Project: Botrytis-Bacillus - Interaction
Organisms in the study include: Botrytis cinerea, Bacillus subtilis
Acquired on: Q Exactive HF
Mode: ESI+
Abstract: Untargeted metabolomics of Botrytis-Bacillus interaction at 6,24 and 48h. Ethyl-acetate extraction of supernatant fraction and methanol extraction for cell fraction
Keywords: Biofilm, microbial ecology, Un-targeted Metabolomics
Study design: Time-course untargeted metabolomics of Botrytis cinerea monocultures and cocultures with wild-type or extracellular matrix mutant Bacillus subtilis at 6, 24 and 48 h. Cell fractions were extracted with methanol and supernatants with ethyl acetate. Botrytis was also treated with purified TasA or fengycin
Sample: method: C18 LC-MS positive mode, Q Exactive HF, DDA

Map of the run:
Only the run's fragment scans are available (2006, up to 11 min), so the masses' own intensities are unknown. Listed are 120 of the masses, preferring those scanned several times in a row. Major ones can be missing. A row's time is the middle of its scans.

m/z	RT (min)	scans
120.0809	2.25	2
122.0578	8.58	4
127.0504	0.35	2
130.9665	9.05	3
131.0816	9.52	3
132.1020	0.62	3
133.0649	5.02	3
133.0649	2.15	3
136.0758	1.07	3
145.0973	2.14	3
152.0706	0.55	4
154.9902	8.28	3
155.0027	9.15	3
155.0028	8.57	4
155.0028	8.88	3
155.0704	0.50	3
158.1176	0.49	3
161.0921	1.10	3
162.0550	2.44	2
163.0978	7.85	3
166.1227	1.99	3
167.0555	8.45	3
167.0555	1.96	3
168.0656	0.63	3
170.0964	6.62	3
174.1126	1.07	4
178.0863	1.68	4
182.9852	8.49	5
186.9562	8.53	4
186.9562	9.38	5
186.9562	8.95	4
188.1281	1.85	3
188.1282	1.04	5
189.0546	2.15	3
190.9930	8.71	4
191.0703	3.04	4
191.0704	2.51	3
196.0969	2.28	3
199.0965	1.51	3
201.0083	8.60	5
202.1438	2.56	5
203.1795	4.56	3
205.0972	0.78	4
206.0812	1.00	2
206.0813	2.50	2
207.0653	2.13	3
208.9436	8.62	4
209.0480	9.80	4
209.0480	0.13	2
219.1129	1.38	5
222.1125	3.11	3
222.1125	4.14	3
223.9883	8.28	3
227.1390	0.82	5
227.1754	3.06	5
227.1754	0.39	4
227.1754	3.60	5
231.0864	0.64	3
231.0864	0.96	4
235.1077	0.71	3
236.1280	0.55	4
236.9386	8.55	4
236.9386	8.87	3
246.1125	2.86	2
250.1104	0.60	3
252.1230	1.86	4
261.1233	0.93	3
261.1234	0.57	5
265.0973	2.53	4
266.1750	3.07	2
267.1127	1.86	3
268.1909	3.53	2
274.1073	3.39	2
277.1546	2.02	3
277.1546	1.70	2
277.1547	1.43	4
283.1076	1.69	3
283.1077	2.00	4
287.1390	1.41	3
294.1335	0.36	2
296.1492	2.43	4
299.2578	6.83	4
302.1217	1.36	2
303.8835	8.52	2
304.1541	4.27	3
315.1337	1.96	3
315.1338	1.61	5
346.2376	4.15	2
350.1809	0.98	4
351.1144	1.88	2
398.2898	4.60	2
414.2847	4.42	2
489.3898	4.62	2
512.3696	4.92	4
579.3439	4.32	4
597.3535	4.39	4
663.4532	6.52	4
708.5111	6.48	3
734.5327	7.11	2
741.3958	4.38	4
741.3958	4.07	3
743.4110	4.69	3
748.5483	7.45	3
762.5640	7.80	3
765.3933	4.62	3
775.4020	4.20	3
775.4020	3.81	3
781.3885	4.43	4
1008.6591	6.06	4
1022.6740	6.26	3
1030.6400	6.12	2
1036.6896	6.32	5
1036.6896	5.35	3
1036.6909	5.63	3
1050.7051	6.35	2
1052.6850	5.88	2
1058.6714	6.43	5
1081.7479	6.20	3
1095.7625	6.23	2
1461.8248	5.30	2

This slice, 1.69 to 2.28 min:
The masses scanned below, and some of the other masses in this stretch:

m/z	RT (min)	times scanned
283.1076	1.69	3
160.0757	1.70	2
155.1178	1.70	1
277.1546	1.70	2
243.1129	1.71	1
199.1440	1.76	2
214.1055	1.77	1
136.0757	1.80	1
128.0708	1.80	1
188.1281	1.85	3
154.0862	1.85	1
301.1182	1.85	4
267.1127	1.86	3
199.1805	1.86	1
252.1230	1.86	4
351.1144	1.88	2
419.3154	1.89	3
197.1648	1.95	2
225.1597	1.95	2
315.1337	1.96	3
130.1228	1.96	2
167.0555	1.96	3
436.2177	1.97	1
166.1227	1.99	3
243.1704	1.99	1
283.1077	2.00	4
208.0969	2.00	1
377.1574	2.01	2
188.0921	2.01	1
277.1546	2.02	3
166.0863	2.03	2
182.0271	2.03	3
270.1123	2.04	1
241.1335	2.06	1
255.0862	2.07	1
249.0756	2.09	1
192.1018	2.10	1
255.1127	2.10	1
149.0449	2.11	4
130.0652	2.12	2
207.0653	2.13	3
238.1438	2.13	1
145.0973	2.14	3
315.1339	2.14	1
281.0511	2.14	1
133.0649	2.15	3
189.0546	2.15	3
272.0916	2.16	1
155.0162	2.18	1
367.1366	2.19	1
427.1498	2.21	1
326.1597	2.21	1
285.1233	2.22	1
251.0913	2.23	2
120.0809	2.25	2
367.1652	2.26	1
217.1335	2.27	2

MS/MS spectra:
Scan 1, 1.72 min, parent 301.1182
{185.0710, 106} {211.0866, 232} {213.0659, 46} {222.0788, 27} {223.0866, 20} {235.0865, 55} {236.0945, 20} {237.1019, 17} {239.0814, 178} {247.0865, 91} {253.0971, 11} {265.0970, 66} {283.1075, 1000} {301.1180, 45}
[M+H]+ of C16H16N2O4; best candidate, uncertain: 3,4,5-trihydroxy-1-(9H-pyrido[3,4-b]indol-1-yl)pentan-1-one, O=C(CC(O)C(O)CO)c1nccc2c1[nH]c1ccccc12. Confidence 0.64. Class: Harmala alkaloids.
Structure candidates for C16H16N2O4 [M+H]+, most likely first:
- 0.64 3,4,5-trihydroxy-1-(9H-pyrido[3,4-b]indol-1-yl)pentan-1-one, O=C(CC(O)C(O)CO)c1nccc2c1[nH]c1ccccc12
- 0.03 3,4,5-trihydroxy-2-(9H-pyrido[3,4-b]indol-1-yl)pentanal, O=CC(c1nccc2c1[nH]c1ccccc12)C(O)C(O)CO
- 0.33 other
Annotated peaks:
- 301.1180 = precursor
- 283.1075 = C16H15N2O3+
- 265.0970 = C16H13N2O2+
- 247.0865 = C16H11N2O+
- 239.0814 = C14H11N2O2+
- 235.0865 = C15H11N2O+
- 213.0659 = C12H9N2O2+
- 211.0866 = C13H11N2O+
- 185.0710 = C11H9N2O+

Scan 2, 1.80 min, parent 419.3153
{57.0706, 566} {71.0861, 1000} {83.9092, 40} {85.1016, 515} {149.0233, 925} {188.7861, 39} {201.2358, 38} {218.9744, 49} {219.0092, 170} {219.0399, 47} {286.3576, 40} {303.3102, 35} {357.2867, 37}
Likely formula C26H42O4 ([M+H]+, ion C26H43O4+). Confidence 0.96. Class: Benzene and substituted derivatives.
Annotated peaks:
- 149.0233 = C8H5O3+
- 85.1016 = C6H13+
- 71.0861 = C5H11+
- 57.0706 = C4H9+

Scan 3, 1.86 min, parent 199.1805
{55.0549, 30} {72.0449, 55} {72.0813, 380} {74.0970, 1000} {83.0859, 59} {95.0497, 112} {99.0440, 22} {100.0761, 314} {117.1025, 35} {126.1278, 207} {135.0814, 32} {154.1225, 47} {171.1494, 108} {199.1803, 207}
Likely formula C11H22N2O ([M+H]+, ion C11H23N2O+). Confidence 0.93. Class: Organic carbonic acids and derivatives.
Structure candidates for C11H22N2O [M+H]+, most likely first:
- 0.41 3-cyclohexyl-1,1-diethylurea, CCN(CC)C(=O)NC1CCCCC1
- 0.59 other
Annotated peaks:
- 199.1803 = precursor
- 171.1494 = C9H19N2O+
- 154.1225 = C9H16NO+
- 126.1278 = C8H16N+
- 100.0761 = C5H10NO+
- 95.0497 = C6H7O+
- 83.0859 = C6H11+
- 74.0970 = C4H12N+
- 72.0813 = C4H10N+
- 72.0449 = C3H6NO+

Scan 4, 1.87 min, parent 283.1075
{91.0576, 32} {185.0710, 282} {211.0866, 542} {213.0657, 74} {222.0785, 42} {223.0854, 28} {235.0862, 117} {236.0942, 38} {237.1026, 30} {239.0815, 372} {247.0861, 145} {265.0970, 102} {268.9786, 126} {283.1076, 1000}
The ion is C16H15N2O3+. Confidence 1.00.
Annotated peaks:
- 283.1076 = precursor
- 265.0970 = C16H13N2O2+
- 247.0861 = C16H11N2O+
- 239.0815 = C14H11N2O2+
- 237.1026 = C15H13N2O+
- 235.0862 = C15H11N2O+
- 213.0657 = C12H9N2O2+
- 211.0866 = C13H11N2O+
- 185.0710 = C11H9N2O+

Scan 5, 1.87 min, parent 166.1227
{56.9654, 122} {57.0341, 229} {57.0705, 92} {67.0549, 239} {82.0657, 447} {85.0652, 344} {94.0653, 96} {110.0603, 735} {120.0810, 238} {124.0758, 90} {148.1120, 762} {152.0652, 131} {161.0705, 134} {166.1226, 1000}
The ion is C10H16NO+. Confidence 1.00.
Annotated peaks:
- 166.1226 = precursor
- 148.1120 = C10H14N+
- 124.0758 = C7H10NO+
- 120.0810 = C8H10N+
- 110.0603 = C6H8NO+
- 94.0653 = C6H8N+
- 85.0652 = C5H9O+
- 82.0657 = C5H8N+
- 67.0549 = C5H7+
- 57.0705 = C4H9+
- 57.0341 = C3H5O+

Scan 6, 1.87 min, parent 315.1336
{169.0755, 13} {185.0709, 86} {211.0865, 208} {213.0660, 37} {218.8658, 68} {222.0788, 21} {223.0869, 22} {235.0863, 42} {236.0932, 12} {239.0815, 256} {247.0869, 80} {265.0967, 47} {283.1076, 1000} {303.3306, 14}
Likely formula C17H18N2O4 ([M+H]+, ion C17H19N2O4+). Confidence 0.99. Class: Harmala alkaloids.
Structure candidates for C17H18N2O4 [M+H]+, most likely first:
- 0.18 COC(CC(=O)c1nccc2c1[nH]c1ccccc12)C(O)CO (in silico)
- 0.82 other
Annotated peaks:
- 283.1076 = C16H15N2O3+
- 265.0967 = C16H13N2O2+
- 247.0869 = C16H11N2O+
- 239.0815 = C14H11N2O2+
- 235.0863 = C15H11N2O+
- 211.0865 = C13H11N2O+
- 185.0709 = C11H9N2O+

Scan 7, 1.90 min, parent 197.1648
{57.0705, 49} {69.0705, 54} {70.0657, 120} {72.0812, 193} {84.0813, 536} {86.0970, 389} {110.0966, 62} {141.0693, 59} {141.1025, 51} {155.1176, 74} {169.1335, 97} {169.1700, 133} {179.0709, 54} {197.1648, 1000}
Likely formula C11H20N2O ([M+H]+, ion C11H21N2O+). Confidence 0.71.
Annotated peaks:
- 197.1648 = precursor
- 169.1700 = C10H21N2+
- 169.1335 = C9H17N2O+
- 155.1176 = C8H15N2O+
- 141.1025 = C7H13N2O+
- 110.0966 = C7H12N+
- 86.0970 = C5H12N+
- 84.0813 = C5H10N+
- 72.0812 = C4H10N+
- 70.0657 = C4H8N+
- 69.0705 = C5H9+
- 57.0705 = C4H9+

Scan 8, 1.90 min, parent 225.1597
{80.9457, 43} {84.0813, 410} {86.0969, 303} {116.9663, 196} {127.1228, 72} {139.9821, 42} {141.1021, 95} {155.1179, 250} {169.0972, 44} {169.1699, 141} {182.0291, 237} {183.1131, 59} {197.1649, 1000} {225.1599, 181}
The ion is C12H21N2O2+. Confidence 0.99.
Annotated peaks:
- 225.1599 = precursor
- 197.1649 = C11H21N2O+
- 183.1131 = C9H15N2O2+
- 169.1699 = C10H21N2+
- 169.0972 = C8H13N2O2+
- 155.1179 = C8H15N2O+
- 141.1021 = C7H13N2O+
- 127.1228 = C7H15N2+
- 86.0969 = C5H12N+
- 84.0813 = C5H10N+

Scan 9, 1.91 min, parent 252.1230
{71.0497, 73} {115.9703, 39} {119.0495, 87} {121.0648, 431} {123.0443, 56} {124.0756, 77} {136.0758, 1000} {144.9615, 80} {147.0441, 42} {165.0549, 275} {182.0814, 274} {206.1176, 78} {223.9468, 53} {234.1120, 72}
Likely formula C13H17NO4 ([M+H]+, ion C13H18NO4+). Confidence 0.99. Class: Carboxylic acids and derivatives.
Structure candidates for C13H17NO4 [M+H]+, most likely first:
- 0.19 Tyr-C4:0, CCCC(=O)NC(Cc1ccc(O)cc1)C(=O)O
- 0.81 other
Annotated peaks:
- 234.1120 = C13H16NO3+
- 206.1176 = C12H16NO2+
- 182.0814 = C9H12NO3+
- 165.0549 = C9H9O3+
- 147.0441 = C9H7O2+
- 136.0758 = C8H10NO+
- 124.0756 = C7H10NO+
- 123.0443 = C7H7O2+
- 121.0648 = C8H9O+
- 119.0495 = C8H7O+
- 71.0497 = C4H7O+

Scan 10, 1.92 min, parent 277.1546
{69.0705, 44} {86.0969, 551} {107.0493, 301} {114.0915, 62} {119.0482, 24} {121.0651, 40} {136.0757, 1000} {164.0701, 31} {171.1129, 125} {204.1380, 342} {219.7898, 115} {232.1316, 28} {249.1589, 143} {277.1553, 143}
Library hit: Cyclo(Tyr-Leu); C15H20N2O3; [M+H]+; CC(C)CC1NC(=O)C(Cc2ccc(O)cc2)NC1=O. A positional isomer or stereoisomer could give the same spectrum. Compound class: Organic acids and derivatives / Carboxylic acids and derivatives.
Annotated peaks:
- 277.1553 = precursor
- 204.1380 = C13H18NO+
- 171.1129 = C8H15N2O2+
- 136.0757 = C8H10NO+
- 107.0493 = C7H7O+
- 86.0969 = C5H12N+

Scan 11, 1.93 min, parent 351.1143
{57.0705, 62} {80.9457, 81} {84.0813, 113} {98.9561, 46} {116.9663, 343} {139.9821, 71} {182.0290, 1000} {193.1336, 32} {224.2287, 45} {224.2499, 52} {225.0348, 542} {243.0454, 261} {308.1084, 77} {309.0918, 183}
Low-mass fragments fit 84.0813 C5H10N+, 57.0705 C4H9+. No formula scored well. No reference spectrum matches.

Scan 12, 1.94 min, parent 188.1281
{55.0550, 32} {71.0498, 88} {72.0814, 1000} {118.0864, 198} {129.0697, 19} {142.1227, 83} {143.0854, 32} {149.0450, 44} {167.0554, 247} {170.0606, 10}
Likely formula C9H17NO3 ([M+H]+, ion C9H18NO3+). Confidence 0.96. Class: Carboxylic acids and derivatives.
Structure candidates for C9H17NO3 [M+H]+, most likely first:
- 0.07 3-methyl-2-(2-methylpropanoylamino)butanoic acid, CC(C)C(=O)NC(C(=O)O)C(C)C
- 0.03 2-(butanoylamino)pentanoic acid, CCCC(=O)NC(CCC)C(=O)O
- 0.90 other
Annotated peaks:
- 142.1227 = C8H16NO+
- 118.0864 = C5H12NO2+
- 72.0814 = C4H10N+
- 71.0498 = C4H7O+

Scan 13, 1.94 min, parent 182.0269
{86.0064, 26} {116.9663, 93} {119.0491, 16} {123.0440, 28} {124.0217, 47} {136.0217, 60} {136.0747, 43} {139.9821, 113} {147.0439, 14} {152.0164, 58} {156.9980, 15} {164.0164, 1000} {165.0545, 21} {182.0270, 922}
The ion is C8H8NO2S+. Confidence 0.92.
Annotated peaks:
- 182.0270 = precursor
- 164.0164 = C8H6NOS+
- 152.0164 = C7H6NOS+
- 136.0217 = C7H6NS+
- 124.0217 = C6H6NS+

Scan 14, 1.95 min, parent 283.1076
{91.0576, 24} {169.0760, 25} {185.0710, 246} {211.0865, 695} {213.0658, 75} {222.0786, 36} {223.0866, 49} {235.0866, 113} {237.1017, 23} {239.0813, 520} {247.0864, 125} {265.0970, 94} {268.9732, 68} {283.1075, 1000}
The ion is C16H15N2O3+. Confidence 1.00.
Annotated peaks:
- 283.1075 = precursor
- 265.0970 = C16H13N2O2+
- 247.0864 = C16H11N2O+
- 239.0813 = C14H11N2O2+
- 235.0866 = C15H11N2O+
- 223.0866 = C14H11N2O+
- 213.0658 = C12H9N2O2+
- 211.0865 = C13H11N2O+
- 185.0710 = C11H9N2O+

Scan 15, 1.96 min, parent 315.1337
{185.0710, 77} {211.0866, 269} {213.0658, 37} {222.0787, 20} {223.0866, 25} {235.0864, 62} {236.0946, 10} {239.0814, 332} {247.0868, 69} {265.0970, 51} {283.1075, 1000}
Likely formula C17H18N2O4 ([M+H]+, ion C17H19N2O4+). Confidence 0.99. Class: Harmala alkaloids.
Structure candidates for C17H18N2O4 [M+H]+, most likely first:
- 0.18 COC(CC(=O)c1nccc2c1[nH]c1ccccc12)C(O)CO (in silico)
- 0.82 other
Annotated peaks:
- 283.1075 = C16H15N2O3+
- 265.0970 = C16H13N2O2+
- 247.0868 = C16H11N2O+
- 239.0814 = C14H11N2O2+
- 235.0864 = C15H11N2O+
- 211.0866 = C13H11N2O+
- 185.0710 = C11H9N2O+

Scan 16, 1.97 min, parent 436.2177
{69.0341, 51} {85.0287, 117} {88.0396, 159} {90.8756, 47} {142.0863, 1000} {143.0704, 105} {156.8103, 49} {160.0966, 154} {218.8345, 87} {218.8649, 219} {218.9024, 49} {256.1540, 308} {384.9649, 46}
The ion is C19H34NO10+. Confidence 0.94.
Annotated peaks:
- 256.1540 = C13H22NO4+
- 160.0966 = C7H14NO3+
- 143.0704 = C7H11O3+
- 142.0863 = C7H12NO2+
- 88.0396 = C3H6NO2+
- 85.0287 = C4H5O2+
- 69.0341 = C4H5O+

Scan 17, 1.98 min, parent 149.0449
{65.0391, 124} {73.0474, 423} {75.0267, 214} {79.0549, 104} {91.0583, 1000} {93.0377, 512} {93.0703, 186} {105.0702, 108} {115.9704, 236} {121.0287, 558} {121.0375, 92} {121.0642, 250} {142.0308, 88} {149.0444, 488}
Low-mass fragments fit 79.0549 C6H7+. No formula scored well. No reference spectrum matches.

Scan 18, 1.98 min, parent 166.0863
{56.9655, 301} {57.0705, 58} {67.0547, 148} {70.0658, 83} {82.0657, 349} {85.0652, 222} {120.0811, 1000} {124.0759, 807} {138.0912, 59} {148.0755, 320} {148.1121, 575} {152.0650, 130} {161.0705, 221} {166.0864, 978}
The ion is C9H12NO2+. May be an in-source fragment. Confidence 1.00.
Annotated peaks:
- 166.0864 = precursor
- 148.0755 = C9H10NO+
- 138.0912 = C8H12NO+
- 124.0759 = C7H10NO+
- 120.0811 = C8H10N+
- 85.0652 = C5H9O+
- 82.0657 = C5H8N+
- 70.0658 = C4H8N+
- 67.0547 = C5H7+
- 57.0705 = C4H9+

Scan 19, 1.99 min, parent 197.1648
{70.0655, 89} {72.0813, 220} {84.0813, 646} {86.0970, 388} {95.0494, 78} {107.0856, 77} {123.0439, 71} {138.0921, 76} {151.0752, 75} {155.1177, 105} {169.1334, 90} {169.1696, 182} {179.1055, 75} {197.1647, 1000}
The ion is C11H21N2O+. Confidence 1.00.
Annotated peaks:
- 197.1647 = precursor
- 169.1696 = C10H21N2+
- 169.1334 = C9H17N2O+
- 155.1177 = C8H15N2O+
- 138.0921 = C8H12NO+
- 107.0856 = C8H11+
- 95.0494 = C6H7O+
- 86.0970 = C5H12N+
- 84.0813 = C5H10N+
- 72.0813 = C4H10N+
- 70.0655 = C4H8N+

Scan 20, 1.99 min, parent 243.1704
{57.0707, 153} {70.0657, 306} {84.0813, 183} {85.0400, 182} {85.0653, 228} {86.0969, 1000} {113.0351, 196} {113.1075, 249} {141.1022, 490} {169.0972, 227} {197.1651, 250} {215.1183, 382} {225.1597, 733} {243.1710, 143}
Likely formula C12H22N2O3 ([M+H]+, ion C12H23N2O3+). Confidence 0.93. Class: Carboxylic acids and derivatives.
Annotated peaks:
- 243.1710 = precursor
- 225.1597 = C12H21N2O2+
- 197.1651 = C11H21N2O+
- 169.0972 = C8H13N2O2+
- 141.1022 = C7H13N2O+
- 113.1075 = C6H13N2+
- 113.0351 = C4H5N2O2+
- 86.0969 = C5H12N+
- 85.0653 = C5H9O+
- 85.0400 = C3H5N2O+
- 84.0813 = C5H10N+
- 70.0657 = C4H8N+
- 57.0707 = C4H9+

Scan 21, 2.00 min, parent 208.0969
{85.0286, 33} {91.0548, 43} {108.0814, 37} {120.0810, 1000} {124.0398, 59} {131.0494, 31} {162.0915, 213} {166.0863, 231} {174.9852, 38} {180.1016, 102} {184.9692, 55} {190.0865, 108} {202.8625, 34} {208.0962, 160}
Likely N-acetylphenylalanine, CC(=O)NC(Cc1ccccc1)C(=O)O (C11H13NO3, [M+H]+). Confidence 0.88. Class: Carboxylic acids and derivatives.
Structure candidates for C11H13NO3 [M+H]+, most likely first:
- 0.88 N-acetylphenylalanine, CC(=O)NC(Cc1ccccc1)C(=O)O
- 0.12 other
Annotated peaks:
- 208.0962 = precursor
- 190.0865 = C11H12NO2+
- 180.1016 = C10H14NO2+
- 166.0863 = C9H12NO2+
- 162.0915 = C10H12NO+
- 124.0398 = C6H6NO2+
- 120.0810 = C8H10N+ phenylalanine immonium
- 91.0548 = C7H7+ benzyl/tropylium

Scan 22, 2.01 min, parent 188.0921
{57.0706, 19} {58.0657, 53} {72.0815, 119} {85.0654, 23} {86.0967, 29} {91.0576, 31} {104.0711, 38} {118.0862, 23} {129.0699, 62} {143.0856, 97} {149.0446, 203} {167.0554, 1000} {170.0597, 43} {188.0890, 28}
Reads as siloxane background ion. Confidence 0.95.

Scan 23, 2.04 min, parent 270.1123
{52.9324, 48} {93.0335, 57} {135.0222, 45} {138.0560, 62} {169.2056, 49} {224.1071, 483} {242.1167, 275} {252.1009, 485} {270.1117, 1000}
Mass differences fit CO to 242.1167, CH2O2 to 224.1071. Low-mass fragments fit 93.0335 C6H5O+. No formula scored well. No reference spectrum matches.

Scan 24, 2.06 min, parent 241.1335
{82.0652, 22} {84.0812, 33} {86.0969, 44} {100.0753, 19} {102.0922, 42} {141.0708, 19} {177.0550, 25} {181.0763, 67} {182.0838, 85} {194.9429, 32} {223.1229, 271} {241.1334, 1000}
Likely formula C15H16N2O ([M+H]+, ion C15H17N2O+). Confidence 0.95.
Structure candidates for C15H16N2O [M+H]+, most likely first:
- 0.05 CC(O)CCc1nccc2c1[nH]c1ccccc12 (in silico)
- 0.04 4-(9H-pyrido[3,4-b]indol-1-yl)butan-1-ol, OCCCCc1nccc2c1[nH]c1ccccc12
- 0.04 2-methyl-3-(9H-pyrido[3,4-b]indol-1-yl)propan-1-ol, CC(CO)Cc1nccc2c1[nH]c1ccccc12
- 0.87 other
Annotated peaks:
- 241.1334 = precursor
- 223.1229 = C15H15N2+
- 182.0838 = C12H10N2+•
- 181.0763 = C12H9N2+
- 141.0708 = C11H9+
- 102.0922 = C5H12NO+
- 100.0753 = C5H10NO+
- 86.0969 = C5H12N+
- 84.0812 = C5H10N+
- 82.0652 = C5H8N+

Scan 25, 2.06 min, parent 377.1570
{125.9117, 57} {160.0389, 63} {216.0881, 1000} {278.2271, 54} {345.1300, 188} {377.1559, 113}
[M+H]+ of C16H20N6O5; best candidate, uncertain: COC(=O)NC(CCc1c(C)nc2n(C)c3nc[nH]c3c(=O)n12)C(=O)OC. This scan alone may not settle the call. Confidence 0.68.
Structure candidates for C16H20N6O5 [M+H]+, most likely first:
- 0.68 COC(=O)NC(CCc1c(C)nc2n(C)c3nc[nH]c3c(=O)n12)C(=O)OC
- 0.32 other
Annotated peaks:
- 377.1559 = precursor
- 345.1300 = C15H17N6O4+
- 216.0881 = C10H10N5O+
- 160.0389 = C9H6NO2+

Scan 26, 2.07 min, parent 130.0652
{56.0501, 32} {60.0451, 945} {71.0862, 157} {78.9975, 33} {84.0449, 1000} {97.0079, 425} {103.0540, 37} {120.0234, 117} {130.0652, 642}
Tentative composition C9H8N+. This scan alone may not settle the call. Much of the strong signal is not assigned to this ion.

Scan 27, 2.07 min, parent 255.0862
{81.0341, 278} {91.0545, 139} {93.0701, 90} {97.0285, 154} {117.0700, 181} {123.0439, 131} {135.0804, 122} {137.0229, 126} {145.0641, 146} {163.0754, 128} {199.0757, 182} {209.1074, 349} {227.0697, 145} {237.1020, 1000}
Mass differences fit C5H8O4 to 123.0439. Low-mass fragments fit 135.0804 C9H11O+, 123.0439 C7H7O2+, 117.0700 C9H9+, 97.0285 C5H5O2+, 93.0701 C7H9+, 91.0545 C7H7+, 81.0341 C5H5O+. No formula scored well. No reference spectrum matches.

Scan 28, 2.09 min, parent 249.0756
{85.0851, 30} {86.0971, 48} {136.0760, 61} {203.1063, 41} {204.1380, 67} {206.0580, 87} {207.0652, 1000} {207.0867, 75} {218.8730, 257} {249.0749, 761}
Tentative composition C13H13O5+. This ion alone may not settle the call. Confidence 0.74.
Annotated peaks:
- 249.0749 = precursor
- 207.0652 = C11H11O4+

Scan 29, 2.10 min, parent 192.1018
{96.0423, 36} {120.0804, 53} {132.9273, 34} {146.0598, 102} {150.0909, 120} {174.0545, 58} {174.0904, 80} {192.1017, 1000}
The ion is C11H14NO2+. Confidence 0.94.
Annotated peaks:
- 192.1017 = precursor
- 150.0909 = C9H12NO+
- 146.0598 = C9H8NO+
- 120.0804 = C8H10N+

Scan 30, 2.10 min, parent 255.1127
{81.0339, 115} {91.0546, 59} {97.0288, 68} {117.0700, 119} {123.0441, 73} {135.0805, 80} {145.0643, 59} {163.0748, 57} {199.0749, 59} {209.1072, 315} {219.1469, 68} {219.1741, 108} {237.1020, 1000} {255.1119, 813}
Likely formula C15H14N2O2 ([M+H]+, ion C15H15N2O2+). Confidence 0.85.
Structure candidates for C15H14N2O2 [M+H]+, most likely first:
- 0.09 Oxopropaline G, Cc1cnc(C(=O)CCO)c2[nH]c3ccccc3c12
- 0.06 O=C(O)CCCc1nccc2c1[nH]c1ccccc12 (in silico)
- 0.04 3-benzo[g]quinoxalin-3-ylpropane-1,2-diol, OCC(O)Cc1cnc2cc3ccccc3cc2n1
- 0.03 Cc1cc(CO)[nH]c1C=C1C(=O)Nc2ccccc21
- 0.03 CC(O)c1cccc2nc3c(CO)cccc3nc12 (in silico)
- 0.75 other
Annotated peaks:
- 255.1119 = precursor
- 237.1020 = C15H13N2O+
- 209.1072 = C14H13N2+
- 199.0749 = C13H11O2+
- 163.0748 = C10H11O2+
- 145.0643 = C10H9O+
- 135.0805 = C9H11O+
- 123.0441 = C7H7O2+
- 117.0700 = C9H9+
- 97.0288 = C5H5O2+
- 91.0546 = C7H7+
- 81.0339 = C5H5O+

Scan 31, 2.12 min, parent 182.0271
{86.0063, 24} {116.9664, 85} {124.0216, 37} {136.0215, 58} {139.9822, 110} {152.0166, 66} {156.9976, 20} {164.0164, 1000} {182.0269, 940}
Likely formula C8H7NO2S ([M+H]+, ion C8H8NO2S+). Confidence 0.89.
Structure candidates for C8H7NO2S [M+H]+, most likely first:
- 0.21 OCc1ccc(-c2nccs2)o1 (in silico)
- 0.79 other
Annotated peaks:
- 182.0269 = precursor
- 164.0164 = C8H6NOS+
- 152.0166 = C7H6NOS+
- 136.0215 = C7H6NS+

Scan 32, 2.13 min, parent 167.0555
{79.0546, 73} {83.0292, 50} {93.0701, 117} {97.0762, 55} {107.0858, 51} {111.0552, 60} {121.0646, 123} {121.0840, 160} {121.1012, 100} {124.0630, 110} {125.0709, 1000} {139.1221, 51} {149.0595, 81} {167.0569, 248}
Low-mass fragments fit 111.0552 C5H7N2O+. No formula scored well. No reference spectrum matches.

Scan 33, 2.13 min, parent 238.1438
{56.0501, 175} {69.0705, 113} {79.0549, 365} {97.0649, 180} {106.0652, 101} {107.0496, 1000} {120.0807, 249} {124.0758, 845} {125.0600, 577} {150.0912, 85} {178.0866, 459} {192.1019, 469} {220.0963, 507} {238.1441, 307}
Tentative composition C13H20NO3+. Confidence 0.81.
Annotated peaks:
- 238.1441 = precursor
- 192.1019 = C11H14NO2+
- 178.0866 = C10H12NO2+
- 150.0912 = C9H12NO+
- 125.0600 = C7H9O2+
- 124.0758 = C7H10NO+
- 120.0807 = C8H10N+
- 107.0496 = C7H7O+
- 106.0652 = C7H8N+
- 97.0649 = C6H9O+
- 79.0549 = C6H7+
- 69.0705 = C5H9+
- 56.0501 = C3H6N+

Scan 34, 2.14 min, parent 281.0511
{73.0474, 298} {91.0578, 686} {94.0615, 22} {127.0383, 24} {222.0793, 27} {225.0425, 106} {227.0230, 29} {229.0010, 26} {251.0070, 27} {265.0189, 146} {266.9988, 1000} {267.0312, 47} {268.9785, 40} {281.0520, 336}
Reads as siloxane background ion. Confidence 0.95.

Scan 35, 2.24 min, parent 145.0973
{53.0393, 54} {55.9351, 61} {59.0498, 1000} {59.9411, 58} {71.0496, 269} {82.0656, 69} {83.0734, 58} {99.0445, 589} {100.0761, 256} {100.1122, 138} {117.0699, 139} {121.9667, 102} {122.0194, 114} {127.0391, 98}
The ion is C6H13N2O2+. Confidence 0.98.
Annotated peaks:
- 100.0761 = C5H10NO+
- 99.0445 = C5H7O2+
- 82.0656 = C5H8N+
- 71.0496 = C4H7O+
- 59.0498 = C3H7O+
- 53.0393 = C4H5+

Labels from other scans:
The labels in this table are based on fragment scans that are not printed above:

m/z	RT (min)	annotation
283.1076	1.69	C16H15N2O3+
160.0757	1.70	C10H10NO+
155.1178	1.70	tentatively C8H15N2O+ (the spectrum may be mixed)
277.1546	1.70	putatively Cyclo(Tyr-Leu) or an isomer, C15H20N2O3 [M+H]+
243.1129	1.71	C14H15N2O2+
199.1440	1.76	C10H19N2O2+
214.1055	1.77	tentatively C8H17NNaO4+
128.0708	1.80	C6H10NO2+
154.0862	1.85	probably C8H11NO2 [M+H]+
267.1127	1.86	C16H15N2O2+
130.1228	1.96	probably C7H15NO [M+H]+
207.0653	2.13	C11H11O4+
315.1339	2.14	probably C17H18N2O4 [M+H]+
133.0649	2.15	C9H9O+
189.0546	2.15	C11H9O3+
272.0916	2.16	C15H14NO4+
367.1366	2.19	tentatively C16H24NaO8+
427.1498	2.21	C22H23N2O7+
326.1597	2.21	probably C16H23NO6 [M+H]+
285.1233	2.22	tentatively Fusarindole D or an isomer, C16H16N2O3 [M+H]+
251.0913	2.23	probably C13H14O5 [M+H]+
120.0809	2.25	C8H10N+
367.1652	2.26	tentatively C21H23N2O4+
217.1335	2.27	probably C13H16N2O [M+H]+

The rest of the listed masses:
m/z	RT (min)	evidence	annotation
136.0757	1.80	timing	probably [M+H-H2O]+ of the molecule that gives 154.0862 (C8H11NO2)
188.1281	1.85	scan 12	probably C9H17NO3 [M+H]+
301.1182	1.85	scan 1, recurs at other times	tentatively 3,4,5-trihydroxy-1-(9H-pyrido[3,4-b]indol-1-yl)pentan-1-one, C16H16N2O4 [M+H]+ (perhaps background, or a peak's tail)
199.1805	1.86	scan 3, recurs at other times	probably C11H22N2O [M+H]+ (perhaps background, or a peak's tail)
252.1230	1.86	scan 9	probably C13H17NO4 [M+H]+
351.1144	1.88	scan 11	unknown
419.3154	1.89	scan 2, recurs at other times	probably C26H42O4 [M+H]+ (perhaps background, or a peak's tail)
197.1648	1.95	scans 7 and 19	probably C11H20N2O [M+H]+
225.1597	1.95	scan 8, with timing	probably [M+H-H2O]+ of the molecule that gives 243.1704 (C12H22N2O3)
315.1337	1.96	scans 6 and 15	probably C17H18N2O4 [M+H]+
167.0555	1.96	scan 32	unknown
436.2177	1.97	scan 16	C19H34NO10+
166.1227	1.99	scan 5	C10H16NO+
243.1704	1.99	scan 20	probably C12H22N2O3 [M+H]+
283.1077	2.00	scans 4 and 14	C16H15N2O3+
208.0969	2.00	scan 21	likely N-acetylphenylalanine, C11H13NO3 [M+H]+
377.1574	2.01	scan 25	tentatively COC(=O)NC(CCc1c(C)nc2n(C)c3nc[nH]c3c(=O)n12)C(=O)OC, C16H20N6O5 [M+H]+
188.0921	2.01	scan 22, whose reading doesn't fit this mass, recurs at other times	unknown (perhaps background, or a peak's tail)
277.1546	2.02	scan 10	putatively Cyclo(Tyr-Leu) or an isomer, C15H20N2O3 [M+H]+
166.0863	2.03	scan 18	C9H12NO2+
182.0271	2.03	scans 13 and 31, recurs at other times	probably C8H7NO2S [M+H]+ (perhaps background, or a peak's tail)
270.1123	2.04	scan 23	unknown
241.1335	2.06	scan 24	probably C15H16N2O [M+H]+
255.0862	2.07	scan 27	unknown
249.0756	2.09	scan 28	tentatively C13H13O5+
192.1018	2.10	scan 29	C11H14NO2+
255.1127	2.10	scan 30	probably C15H14N2O2 [M+H]+
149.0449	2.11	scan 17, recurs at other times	unknown (perhaps background, or a peak's tail)
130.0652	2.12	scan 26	tentatively C9H8N+ (the spectrum may be mixed)
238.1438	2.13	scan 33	tentatively C13H20NO3+
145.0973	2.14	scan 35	C6H13N2O2+
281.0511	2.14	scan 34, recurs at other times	probably a siloxane background ion (perhaps background, or a peak's tail)
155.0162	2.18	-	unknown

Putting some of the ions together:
- At 1.85 min, 2 masses probably come from one molecule, C8H11NO2: 154.0862 [M+H]+ and 136.0757 [M+H-H2O]+.
- At 1.99 min, 2 masses probably come from one molecule, C12H22N2O3: 243.1704 [M+H]+ and 225.1597 [M+H-H2O]+.